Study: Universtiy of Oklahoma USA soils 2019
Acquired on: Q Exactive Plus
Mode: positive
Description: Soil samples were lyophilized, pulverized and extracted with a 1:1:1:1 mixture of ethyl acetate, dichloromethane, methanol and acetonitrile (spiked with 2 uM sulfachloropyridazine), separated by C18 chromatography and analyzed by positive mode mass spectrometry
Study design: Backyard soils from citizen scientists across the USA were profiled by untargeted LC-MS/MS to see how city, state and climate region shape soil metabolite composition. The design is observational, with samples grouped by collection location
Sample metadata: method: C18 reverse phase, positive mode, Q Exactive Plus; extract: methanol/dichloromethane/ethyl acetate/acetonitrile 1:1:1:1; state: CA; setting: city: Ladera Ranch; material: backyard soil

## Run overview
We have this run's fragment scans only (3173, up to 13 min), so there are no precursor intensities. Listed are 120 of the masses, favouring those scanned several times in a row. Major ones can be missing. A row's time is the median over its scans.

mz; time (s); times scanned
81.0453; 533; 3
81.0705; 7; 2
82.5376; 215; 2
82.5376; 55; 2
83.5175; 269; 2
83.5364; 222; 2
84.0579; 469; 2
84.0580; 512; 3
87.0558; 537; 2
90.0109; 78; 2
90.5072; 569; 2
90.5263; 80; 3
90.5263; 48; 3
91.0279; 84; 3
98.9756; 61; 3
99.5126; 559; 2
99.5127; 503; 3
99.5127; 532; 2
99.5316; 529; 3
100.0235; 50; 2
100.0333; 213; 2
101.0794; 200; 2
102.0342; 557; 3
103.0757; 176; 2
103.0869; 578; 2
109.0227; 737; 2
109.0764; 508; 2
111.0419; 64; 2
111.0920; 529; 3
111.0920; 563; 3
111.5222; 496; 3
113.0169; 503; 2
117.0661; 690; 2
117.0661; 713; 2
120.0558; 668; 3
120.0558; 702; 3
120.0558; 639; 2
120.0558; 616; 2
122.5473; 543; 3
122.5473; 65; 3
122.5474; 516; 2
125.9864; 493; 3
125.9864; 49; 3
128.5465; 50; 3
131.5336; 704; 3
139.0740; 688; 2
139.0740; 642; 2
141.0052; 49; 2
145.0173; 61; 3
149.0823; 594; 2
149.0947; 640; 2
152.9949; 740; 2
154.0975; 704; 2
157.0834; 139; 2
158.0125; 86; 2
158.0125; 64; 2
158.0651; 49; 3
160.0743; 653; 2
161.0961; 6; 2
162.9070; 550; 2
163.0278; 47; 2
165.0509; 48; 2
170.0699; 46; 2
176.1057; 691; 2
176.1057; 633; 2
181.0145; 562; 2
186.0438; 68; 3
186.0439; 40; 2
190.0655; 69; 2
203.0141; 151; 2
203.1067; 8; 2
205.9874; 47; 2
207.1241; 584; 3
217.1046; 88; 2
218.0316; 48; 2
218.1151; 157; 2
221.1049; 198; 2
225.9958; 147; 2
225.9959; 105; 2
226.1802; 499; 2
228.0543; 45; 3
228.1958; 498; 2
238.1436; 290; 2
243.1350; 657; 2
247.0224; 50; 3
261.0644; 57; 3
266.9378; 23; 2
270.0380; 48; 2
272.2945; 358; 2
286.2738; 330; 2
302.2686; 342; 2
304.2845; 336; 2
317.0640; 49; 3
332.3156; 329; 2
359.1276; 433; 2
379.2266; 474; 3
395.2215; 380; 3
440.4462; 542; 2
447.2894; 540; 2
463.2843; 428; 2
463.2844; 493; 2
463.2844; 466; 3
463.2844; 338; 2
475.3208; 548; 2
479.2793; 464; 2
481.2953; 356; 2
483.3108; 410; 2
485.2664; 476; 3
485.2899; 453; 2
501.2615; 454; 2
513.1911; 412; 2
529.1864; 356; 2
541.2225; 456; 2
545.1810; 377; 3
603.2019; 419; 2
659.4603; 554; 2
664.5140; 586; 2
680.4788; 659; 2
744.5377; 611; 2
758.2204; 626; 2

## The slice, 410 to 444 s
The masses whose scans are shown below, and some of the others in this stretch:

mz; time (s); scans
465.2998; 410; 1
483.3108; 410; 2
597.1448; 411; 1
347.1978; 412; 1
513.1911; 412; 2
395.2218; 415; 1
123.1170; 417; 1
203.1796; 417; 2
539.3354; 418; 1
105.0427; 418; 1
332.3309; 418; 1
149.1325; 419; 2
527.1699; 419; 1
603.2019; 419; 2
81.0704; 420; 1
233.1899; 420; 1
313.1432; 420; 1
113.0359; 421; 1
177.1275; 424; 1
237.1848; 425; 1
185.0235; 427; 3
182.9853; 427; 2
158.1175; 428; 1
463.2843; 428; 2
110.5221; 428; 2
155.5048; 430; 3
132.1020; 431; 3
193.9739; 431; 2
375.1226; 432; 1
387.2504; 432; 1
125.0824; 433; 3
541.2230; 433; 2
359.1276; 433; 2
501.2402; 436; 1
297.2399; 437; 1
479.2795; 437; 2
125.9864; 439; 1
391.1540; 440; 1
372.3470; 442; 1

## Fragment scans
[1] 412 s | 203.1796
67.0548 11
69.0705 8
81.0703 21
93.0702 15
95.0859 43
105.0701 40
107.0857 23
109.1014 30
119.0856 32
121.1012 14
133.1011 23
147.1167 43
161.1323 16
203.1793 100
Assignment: Composition C15H23+; not identified further. Estimated probability 1.00.
Fragment ions:
m/z 203.1793 C15H23+ (precursor)
m/z 161.1323 C12H17+ (C3H6 lost)
m/z 147.1167 C11H15+ (C4H8 lost)
m/z 133.1011 C10H13+ (C5H10 lost)
m/z 121.1012 C9H13+ (C6H10 lost)
m/z 119.0856 C9H11+ (C6H12 lost)
m/z 109.1014 C8H13+ (C7H10 lost)
m/z 107.0857 C8H11+ (C7H12 lost)
m/z 105.0701 C8H9+ (C7H14 lost)
m/z 95.0859 C7H11+
m/z 93.0702 C7H9+
m/z 81.0703 C6H9+
m/z 69.0705 C5H9+
m/z 67.0548 C5H7+

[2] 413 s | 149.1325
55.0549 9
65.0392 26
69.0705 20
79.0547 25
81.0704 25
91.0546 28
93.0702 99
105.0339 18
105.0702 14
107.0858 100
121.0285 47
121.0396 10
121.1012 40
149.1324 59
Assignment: Composition C11H17+; not identified further. Estimated probability 1.00.
Fragment ions:
m/z 149.1324 C11H17+ (precursor)
m/z 121.1012 C9H13+ (C2H4 lost)
m/z 107.0858 C8H11+ (C3H6 lost)
m/z 105.0702 C8H9+ (C3H8 lost)
m/z 93.0702 C7H9+ (C4H8 lost)
m/z 91.0546 C7H7+ (C4H10 lost)
m/z 81.0704 C6H9+ (C5H8 lost)
m/z 79.0547 C6H7+ (C5H10 lost)
m/z 69.0705 C5H9+ (C6H8 lost)
m/z 65.0392 C5H5+ (C6H12 lost)
m/z 55.0549 C4H7+ (C7H10 lost)

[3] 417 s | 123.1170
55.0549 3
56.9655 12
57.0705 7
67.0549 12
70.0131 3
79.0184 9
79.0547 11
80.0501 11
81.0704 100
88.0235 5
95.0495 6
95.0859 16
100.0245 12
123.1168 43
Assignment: Composition C9H15+; not identified further. Possibly formed in the source. Estimated probability 1.00.
Fragment ions:
m/z 123.1168 C9H15+ (precursor)
m/z 95.0859 C7H11+ (C2H4 lost)
m/z 81.0704 C6H9+ (C3H6 lost)
m/z 79.0547 C6H7+ (C3H8 lost)
m/z 67.0549 C5H7+ (C4H8 lost)
m/z 57.0705 C4H9+ (C5H6 lost)

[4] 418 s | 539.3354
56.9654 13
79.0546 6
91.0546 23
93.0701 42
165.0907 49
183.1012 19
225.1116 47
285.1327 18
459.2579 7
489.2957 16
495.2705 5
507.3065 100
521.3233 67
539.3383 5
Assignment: Best ion formula, uncertain: C31H48NaO6+. Estimated probability 0.65.
Fragment ions:
m/z 539.3383 C31H48NaO6+ (precursor)
m/z 521.3233 C31H46NaO5+ (H2O lost)
m/z 495.2705 C28H40NaO6+ (C3H8 lost)
m/z 225.1116 C12H17O4+
m/z 183.1012 C10H15O3+
m/z 165.0907 C10H13O2+
m/z 93.0701 C7H9+
m/z 91.0546 C7H7+
m/z 79.0546 C6H7+

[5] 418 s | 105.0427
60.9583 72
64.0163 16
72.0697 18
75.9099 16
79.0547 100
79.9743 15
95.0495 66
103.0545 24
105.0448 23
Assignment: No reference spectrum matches. No confident formula.

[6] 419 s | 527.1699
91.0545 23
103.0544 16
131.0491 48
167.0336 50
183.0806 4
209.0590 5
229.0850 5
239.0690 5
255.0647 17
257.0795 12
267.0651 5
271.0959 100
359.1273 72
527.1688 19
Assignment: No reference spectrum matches. Tentative formulas, best first: C23H31N2O10S+ 0.42. By mass alone: 103.0544 C8H7+, 91.0545 C7H7+. Commonly read as 91.0545 (benzyl or tropylium), though other structures fit.

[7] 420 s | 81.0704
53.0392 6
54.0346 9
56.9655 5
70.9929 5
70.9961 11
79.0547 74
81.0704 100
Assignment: Composition C6H9+; not identified further.

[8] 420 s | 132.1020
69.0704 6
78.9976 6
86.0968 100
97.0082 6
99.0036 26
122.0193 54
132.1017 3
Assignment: Ion C6H14NO2+, likely [M+H]+ of C6H13NO2; structure open. Estimated probability 0.99. Likely class: Carboxylic acids and derivatives.
Fragment ions:
m/z 132.1017 C6H14NO2+ (precursor)
m/z 86.0968 C5H12N+ (CH2O2 lost)
m/z 69.0704 C5H9+ (CH5NO2 lost)
Possible structures for C6H13NO2 [M+H]+ (probability):
Leucine, CC(C)CC(N)C(=O)O 30%
Isoleucine, CCC(C)C(N)C(=O)O 13%
Norleucine, CCCCC(N)C(=O)O 3%
none of these 54%

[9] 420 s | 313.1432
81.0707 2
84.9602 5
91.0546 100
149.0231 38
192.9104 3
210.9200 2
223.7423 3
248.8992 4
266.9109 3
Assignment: [M+H]+ of C19H20O4: Benzyl butyl phthalate, CCCCOC(=O)c1ccccc1C(=O)OCc1ccccc1, or an isomer much like it. Estimated probability 0.93. Likely class: Benzene and substituted derivatives.
Fragment ions:
m/z 149.0231 C8H5O3+
m/z 91.0546 C7H7+

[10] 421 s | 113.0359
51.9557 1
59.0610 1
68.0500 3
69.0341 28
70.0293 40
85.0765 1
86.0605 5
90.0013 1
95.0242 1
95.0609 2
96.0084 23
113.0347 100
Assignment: [M+H]+ of C4H4N2O2; best candidate, uncertain: Uracil, O=c1cc[nH]c(=O)[nH]1. Estimated probability 0.52.
Fragment ions:
m/z 113.0347 C4H5N2O2+ (precursor)
m/z 96.0084 C4H2NO2+ (NH3 lost)
m/z 70.0293 C3H4NO+ (HNCO lost)
Possible structures for C4H4N2O2 [M+H]+ (probability):
Uracil, O=c1cc[nH]c(=O)[nH]1 52%
none of these 48%

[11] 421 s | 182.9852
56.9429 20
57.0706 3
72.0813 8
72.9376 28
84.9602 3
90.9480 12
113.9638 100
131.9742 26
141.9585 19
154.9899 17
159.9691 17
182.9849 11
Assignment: Reads as inorganic or metal-containing ion. Estimated probability 0.80.

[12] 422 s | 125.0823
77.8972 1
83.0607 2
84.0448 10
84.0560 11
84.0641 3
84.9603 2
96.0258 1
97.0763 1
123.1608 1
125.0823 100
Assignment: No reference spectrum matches. No confident formula. By mass alone: 97.0763 C5H9N2+, 84.0448 C4H6NO+, 83.0607 C4H7N2+. Commonly read as 84.0448 (glutamate or glutamine fragment), though other structures fit.

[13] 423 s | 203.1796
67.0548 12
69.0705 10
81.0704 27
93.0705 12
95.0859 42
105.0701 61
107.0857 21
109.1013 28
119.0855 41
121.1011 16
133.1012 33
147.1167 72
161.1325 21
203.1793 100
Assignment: Composition C15H23+; not identified further. Estimated probability 1.00.
Fragment ions:
m/z 203.1793 C15H23+ (precursor)
m/z 161.1325 C12H17+ (C3H6 lost)
m/z 147.1167 C11H15+ (C4H8 lost)
m/z 133.1012 C10H13+ (C5H10 lost)
m/z 121.1011 C9H13+ (C6H10 lost)
m/z 119.0855 C9H11+ (C6H12 lost)
m/z 109.1013 C8H13+ (C7H10 lost)
m/z 107.0857 C8H11+ (C7H12 lost)
m/z 105.0701 C8H9+ (C7H14 lost)
m/z 95.0859 C7H11+
m/z 93.0705 C7H9+
m/z 81.0704 C6H9+
m/z 69.0705 C5H9+
m/z 67.0548 C5H7+

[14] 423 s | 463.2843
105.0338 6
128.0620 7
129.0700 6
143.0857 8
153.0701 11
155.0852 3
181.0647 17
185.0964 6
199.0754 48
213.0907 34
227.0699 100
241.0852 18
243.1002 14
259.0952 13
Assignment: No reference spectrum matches. No confident formula. By mass alone: 143.0857 C11H11+, 129.0700 C10H9+.

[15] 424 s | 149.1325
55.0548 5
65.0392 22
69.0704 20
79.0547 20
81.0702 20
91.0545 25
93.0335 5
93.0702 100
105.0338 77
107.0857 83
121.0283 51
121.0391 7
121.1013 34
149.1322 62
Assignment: Composition C11H17+; not identified further. Estimated probability 1.00.
Fragment ions:
m/z 149.1322 C11H17+ (precursor)
m/z 121.1013 C9H13+ (C2H4 lost)
m/z 107.0857 C8H11+ (C3H6 lost)
m/z 93.0702 C7H9+ (C4H8 lost)
m/z 91.0545 C7H7+ (C4H10 lost)
m/z 81.0702 C6H9+ (C5H8 lost)
m/z 79.0547 C6H7+ (C5H10 lost)
m/z 69.0704 C5H9+ (C6H8 lost)
m/z 65.0392 C5H5+ (C6H12 lost)
m/z 55.0548 C4H7+ (C7H10 lost)

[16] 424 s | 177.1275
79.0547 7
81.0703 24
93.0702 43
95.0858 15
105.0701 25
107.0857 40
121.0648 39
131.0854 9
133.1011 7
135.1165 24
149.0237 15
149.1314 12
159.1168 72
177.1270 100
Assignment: Composition C12H17O+; not identified further. Estimated probability 1.00.
Fragment ions:
m/z 177.1270 C12H17O+ (precursor)
m/z 159.1168 C12H15+ (H2O lost)
m/z 135.1165 C10H15+ (C2H2O lost)
m/z 133.1011 C10H13+ (C2H4O lost)
m/z 131.0854 C10H11+ (C2H6O lost)
m/z 121.0648 C8H9O+ (C4H8 lost)
m/z 107.0857 C8H11+ (C4H6O lost)
m/z 105.0701 C8H9+ (C4H8O lost)
m/z 95.0858 C7H11+ (C5H6O lost)
m/z 93.0702 C7H9+ (C5H8O lost)
m/z 81.0703 C6H9+ (C6H8O lost)
m/z 79.0547 C6H7+ (C6H10O lost)

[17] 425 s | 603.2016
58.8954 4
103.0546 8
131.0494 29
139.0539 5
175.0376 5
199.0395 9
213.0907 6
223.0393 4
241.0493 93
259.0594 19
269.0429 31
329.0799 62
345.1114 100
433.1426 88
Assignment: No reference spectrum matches. Tentative formulas, best first: C35H32NaO8+ 0.09. By mass alone: 103.0546 C8H7+.

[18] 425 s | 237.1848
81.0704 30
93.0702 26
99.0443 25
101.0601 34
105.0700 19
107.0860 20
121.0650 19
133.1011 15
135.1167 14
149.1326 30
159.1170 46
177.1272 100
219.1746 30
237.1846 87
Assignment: Ion C15H25O2+, likely [M+H]+ of C15H24O2; structure open. Estimated probability 0.70.
Fragment ions:
m/z 237.1846 C15H25O2+ (precursor)
m/z 219.1746 C15H23O+ (H2O lost)
m/z 177.1272 C12H17O+ (C3H8O lost)
m/z 159.1170 C12H15+
m/z 149.1326 C11H17+ (C4H8O2 lost)
m/z 135.1167 C10H15+
m/z 133.1011 C10H13+
m/z 121.0650 C8H9O+
m/z 107.0860 C8H11+
m/z 105.0700 C8H9+
m/z 101.0601 C5H9O2+
m/z 99.0443 C5H7O2+
m/z 93.0702 C7H9+
m/z 81.0704 C6H9+

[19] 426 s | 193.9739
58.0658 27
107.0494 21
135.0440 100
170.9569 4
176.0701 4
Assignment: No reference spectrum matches. No confident formula.

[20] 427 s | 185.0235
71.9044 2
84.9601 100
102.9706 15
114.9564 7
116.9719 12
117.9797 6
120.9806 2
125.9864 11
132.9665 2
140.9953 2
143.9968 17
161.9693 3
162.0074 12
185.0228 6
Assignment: Probably not a sample metabolite as such: calcium adduct ion, CaC5H9N2O3+. Estimated probability 0.93.

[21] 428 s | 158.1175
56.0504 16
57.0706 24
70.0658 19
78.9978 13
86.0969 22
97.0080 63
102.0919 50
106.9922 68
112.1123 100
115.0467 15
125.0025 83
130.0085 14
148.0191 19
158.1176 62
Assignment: Composition C8H16NO2+; not identified further.

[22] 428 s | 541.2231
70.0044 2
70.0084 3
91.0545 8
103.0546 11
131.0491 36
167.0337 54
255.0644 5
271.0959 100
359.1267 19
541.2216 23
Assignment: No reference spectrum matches. No confident formula. By mass alone: 103.0546 C8H7+, 91.0545 C7H7+.

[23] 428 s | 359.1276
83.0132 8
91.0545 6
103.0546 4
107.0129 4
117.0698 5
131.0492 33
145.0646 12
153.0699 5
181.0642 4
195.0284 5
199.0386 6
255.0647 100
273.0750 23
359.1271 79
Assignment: Ion C23H19O4+, likely [M+H]+ of C23H18O4; structure open. Estimated probability 0.79.
Fragment ions:
m/z 359.1271 C23H19O4+ (precursor)
m/z 255.0647 C15H11O4+
m/z 199.0386 C12H7O3+
m/z 181.0642 C13H9O+
m/z 153.0699 C12H9+
m/z 145.0646 C10H9O+
m/z 131.0492 C9H7O+
m/z 117.0698 C9H9+
m/z 103.0546 C8H7+
m/z 91.0545 C7H7+
m/z 83.0132 C4H3O2+
Possible structures for C23H18O4 [M+H]+ (probability):
Cc1c(O)c(C(=O)C=Cc2ccccc2)c(C=Cc2ccccc2)oc1=O (in silico) 17%
none of these 83%

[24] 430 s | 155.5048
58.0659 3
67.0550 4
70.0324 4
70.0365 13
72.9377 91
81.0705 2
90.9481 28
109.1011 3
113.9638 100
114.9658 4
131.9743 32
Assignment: Reads as inorganic or metal-containing ion. Estimated probability 0.80.

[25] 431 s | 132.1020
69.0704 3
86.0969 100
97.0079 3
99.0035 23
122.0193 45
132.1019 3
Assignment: Ion C6H14NO2+, likely [M+H]+ of C6H13NO2; structure open. Estimated probability 0.99. Likely class: Carboxylic acids and derivatives.
Fragment ions:
m/z 132.1019 C6H14NO2+ (precursor)
m/z 86.0969 C5H12N+ (CH2O2 lost)
Possible structures for C6H13NO2 [M+H]+ (probability):
Leucine, CC(C)CC(N)C(=O)O 30%
Isoleucine, CCC(C)C(N)C(=O)O 13%
Norleucine, CCCCC(N)C(=O)O 3%
none of these 54%

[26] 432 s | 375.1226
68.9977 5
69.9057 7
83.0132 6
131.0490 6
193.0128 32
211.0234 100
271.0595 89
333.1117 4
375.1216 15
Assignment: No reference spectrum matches. Tentative formulas, best first: C15H23N2O7S+ 0.65. The first would be C15H22N2O7S as [M+H]+. If C15H23N2O7S+: assigned product ions: 271.0595 C7H15N2O7S+, 211.0234 C9H7O6+, 193.0128 C9H5O5+, 131.0490 C9H7O+, 83.0132 C4H3O2+, 68.9977 C3HO2+.

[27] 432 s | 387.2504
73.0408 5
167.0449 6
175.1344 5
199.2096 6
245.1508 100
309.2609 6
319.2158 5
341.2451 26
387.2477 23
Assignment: Best ion formula, uncertain: C22H36NaO4+. Estimated probability 0.79.
Fragment ions:
m/z 387.2477 C22H36NaO4+ (precursor)
m/z 341.2451 C21H34NaO2+ (CH2O2 lost)
m/z 245.1508 C14H22NaO2+

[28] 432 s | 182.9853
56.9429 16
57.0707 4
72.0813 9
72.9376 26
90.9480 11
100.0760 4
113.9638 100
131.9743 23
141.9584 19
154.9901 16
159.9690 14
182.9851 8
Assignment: Reads as inorganic or metal-containing ion. Estimated probability 0.80.

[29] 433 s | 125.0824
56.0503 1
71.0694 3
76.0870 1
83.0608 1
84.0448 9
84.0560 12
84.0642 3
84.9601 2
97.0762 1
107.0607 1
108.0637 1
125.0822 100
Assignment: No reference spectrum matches. No confident formula. By mass alone: 97.0762 C5H9N2+, 84.0448 C4H6NO+, 83.0608 C4H7N2+, 56.0503 C3H6N+. Commonly read as 84.0448 (glutamate or glutamine fragment), though other structures fit.

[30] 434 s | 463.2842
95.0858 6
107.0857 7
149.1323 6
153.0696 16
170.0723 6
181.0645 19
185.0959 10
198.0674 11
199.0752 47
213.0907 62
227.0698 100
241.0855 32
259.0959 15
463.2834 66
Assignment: Best formula C30H38O4 as [M+H]+; not identified further.
Fragment ions:
m/z 463.2834 C30H39O4+ (precursor)
m/z 259.0959 C15H15O4+
m/z 241.0855 C15H13O3+
m/z 227.0698 C14H11O3+
m/z 213.0907 C14H13O2+
m/z 199.0752 C13H11O2+
m/z 198.0674 C13H10O2+•
m/z 185.0959 C13H13O+
m/z 181.0645 C13H9O+
m/z 153.0696 C12H9+
m/z 149.1323 C11H17+
m/z 107.0857 C8H11+
m/z 95.0858 C7H11+

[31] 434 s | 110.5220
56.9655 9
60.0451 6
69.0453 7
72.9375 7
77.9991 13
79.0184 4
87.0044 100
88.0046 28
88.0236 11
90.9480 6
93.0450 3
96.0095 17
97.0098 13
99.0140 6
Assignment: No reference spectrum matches. No confident formula.

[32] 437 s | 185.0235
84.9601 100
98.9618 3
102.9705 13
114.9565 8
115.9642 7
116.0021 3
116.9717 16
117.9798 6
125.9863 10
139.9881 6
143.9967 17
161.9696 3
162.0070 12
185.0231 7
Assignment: Probably not a sample metabolite as such: calcium adduct ion, CaC5H9N2O3+. Estimated probability 0.93.

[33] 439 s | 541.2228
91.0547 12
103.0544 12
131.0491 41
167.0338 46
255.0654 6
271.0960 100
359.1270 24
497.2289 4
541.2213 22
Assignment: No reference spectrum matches. Tentative formulas, best first: C33H33O7+ 0.69. The first would be C33H32O7 as [M+H]+. If C33H33O7+: fragment formulas: 359.1270 C23H19O4+, 271.0960 C16H15O4+, 255.0654 C15H11O4+, 167.0338 C8H7O4+, 131.0491 C9H7O+, 103.0544 C8H7+, 91.0547 C7H7+.

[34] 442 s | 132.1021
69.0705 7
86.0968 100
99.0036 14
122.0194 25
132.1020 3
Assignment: Ion C6H14NO2+, likely [M+H]+ of C6H13NO2; structure open. Estimated probability 0.98. Likely class: Carboxylic acids and derivatives.
Fragment ions:
m/z 132.1020 C6H14NO2+ (precursor)
m/z 86.0968 C5H12N+ (CH2O2 lost)
m/z 69.0705 C5H9+ (CH5NO2 lost)
Possible structures for C6H13NO2 [M+H]+ (probability):
Leucine, CC(C)CC(N)C(=O)O 30%
Isoleucine, CCC(C)C(N)C(=O)O 13%
Norleucine, CCCCC(N)C(=O)O 3%
none of these 54%

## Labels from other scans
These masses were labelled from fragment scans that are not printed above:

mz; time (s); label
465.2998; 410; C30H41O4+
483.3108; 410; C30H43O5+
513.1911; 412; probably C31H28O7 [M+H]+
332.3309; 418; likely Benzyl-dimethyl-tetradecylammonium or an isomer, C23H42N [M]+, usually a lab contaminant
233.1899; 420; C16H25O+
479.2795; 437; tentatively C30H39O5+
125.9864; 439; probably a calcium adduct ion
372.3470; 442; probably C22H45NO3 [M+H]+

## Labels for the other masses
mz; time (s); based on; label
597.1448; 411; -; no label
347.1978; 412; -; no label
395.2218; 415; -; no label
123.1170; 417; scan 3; C9H15+
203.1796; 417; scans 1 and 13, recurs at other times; C15H23+ (perhaps background, or a peak's tail)
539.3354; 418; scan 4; tentatively C31H48NaO6+
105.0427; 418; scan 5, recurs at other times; no label (perhaps background, or a peak's tail)
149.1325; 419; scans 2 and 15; C11H17+
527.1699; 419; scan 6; no label
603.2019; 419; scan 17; no label
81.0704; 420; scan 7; probably C6H9+
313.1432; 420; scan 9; Benzyl butyl phthalate or an isomer, C19H20O4 [M+H]+, usually a lab contaminant
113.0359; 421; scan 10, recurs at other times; tentatively Uracil, C4H4N2O2 [M+H]+ (perhaps background, or a peak's tail)
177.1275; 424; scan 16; C12H17O+
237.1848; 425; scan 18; probably C15H24O2 [M+H]+
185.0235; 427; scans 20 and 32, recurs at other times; probably a calcium adduct ion (perhaps background, or a peak's tail)
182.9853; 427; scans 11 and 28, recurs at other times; probably an inorganic or metal-containing ion (perhaps background, or a peak's tail)
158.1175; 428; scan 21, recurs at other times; probably C8H16NO2+ (perhaps background, or a peak's tail)
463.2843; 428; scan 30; probably C30H38O4 [M+H]+
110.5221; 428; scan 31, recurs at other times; no label (perhaps background, or a peak's tail)
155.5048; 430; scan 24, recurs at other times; probably an inorganic or metal-containing ion (perhaps background, or a peak's tail)
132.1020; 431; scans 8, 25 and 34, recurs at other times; probably C6H13NO2 [M+H]+ (perhaps background, or a peak's tail)
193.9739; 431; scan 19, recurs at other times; no label (perhaps background, or a peak's tail)
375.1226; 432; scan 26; no label
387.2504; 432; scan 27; tentatively C22H36NaO4+
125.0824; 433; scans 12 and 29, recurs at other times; no label (perhaps background, or a peak's tail)
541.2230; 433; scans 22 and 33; no label
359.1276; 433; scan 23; probably C23H18O4 [M+H]+
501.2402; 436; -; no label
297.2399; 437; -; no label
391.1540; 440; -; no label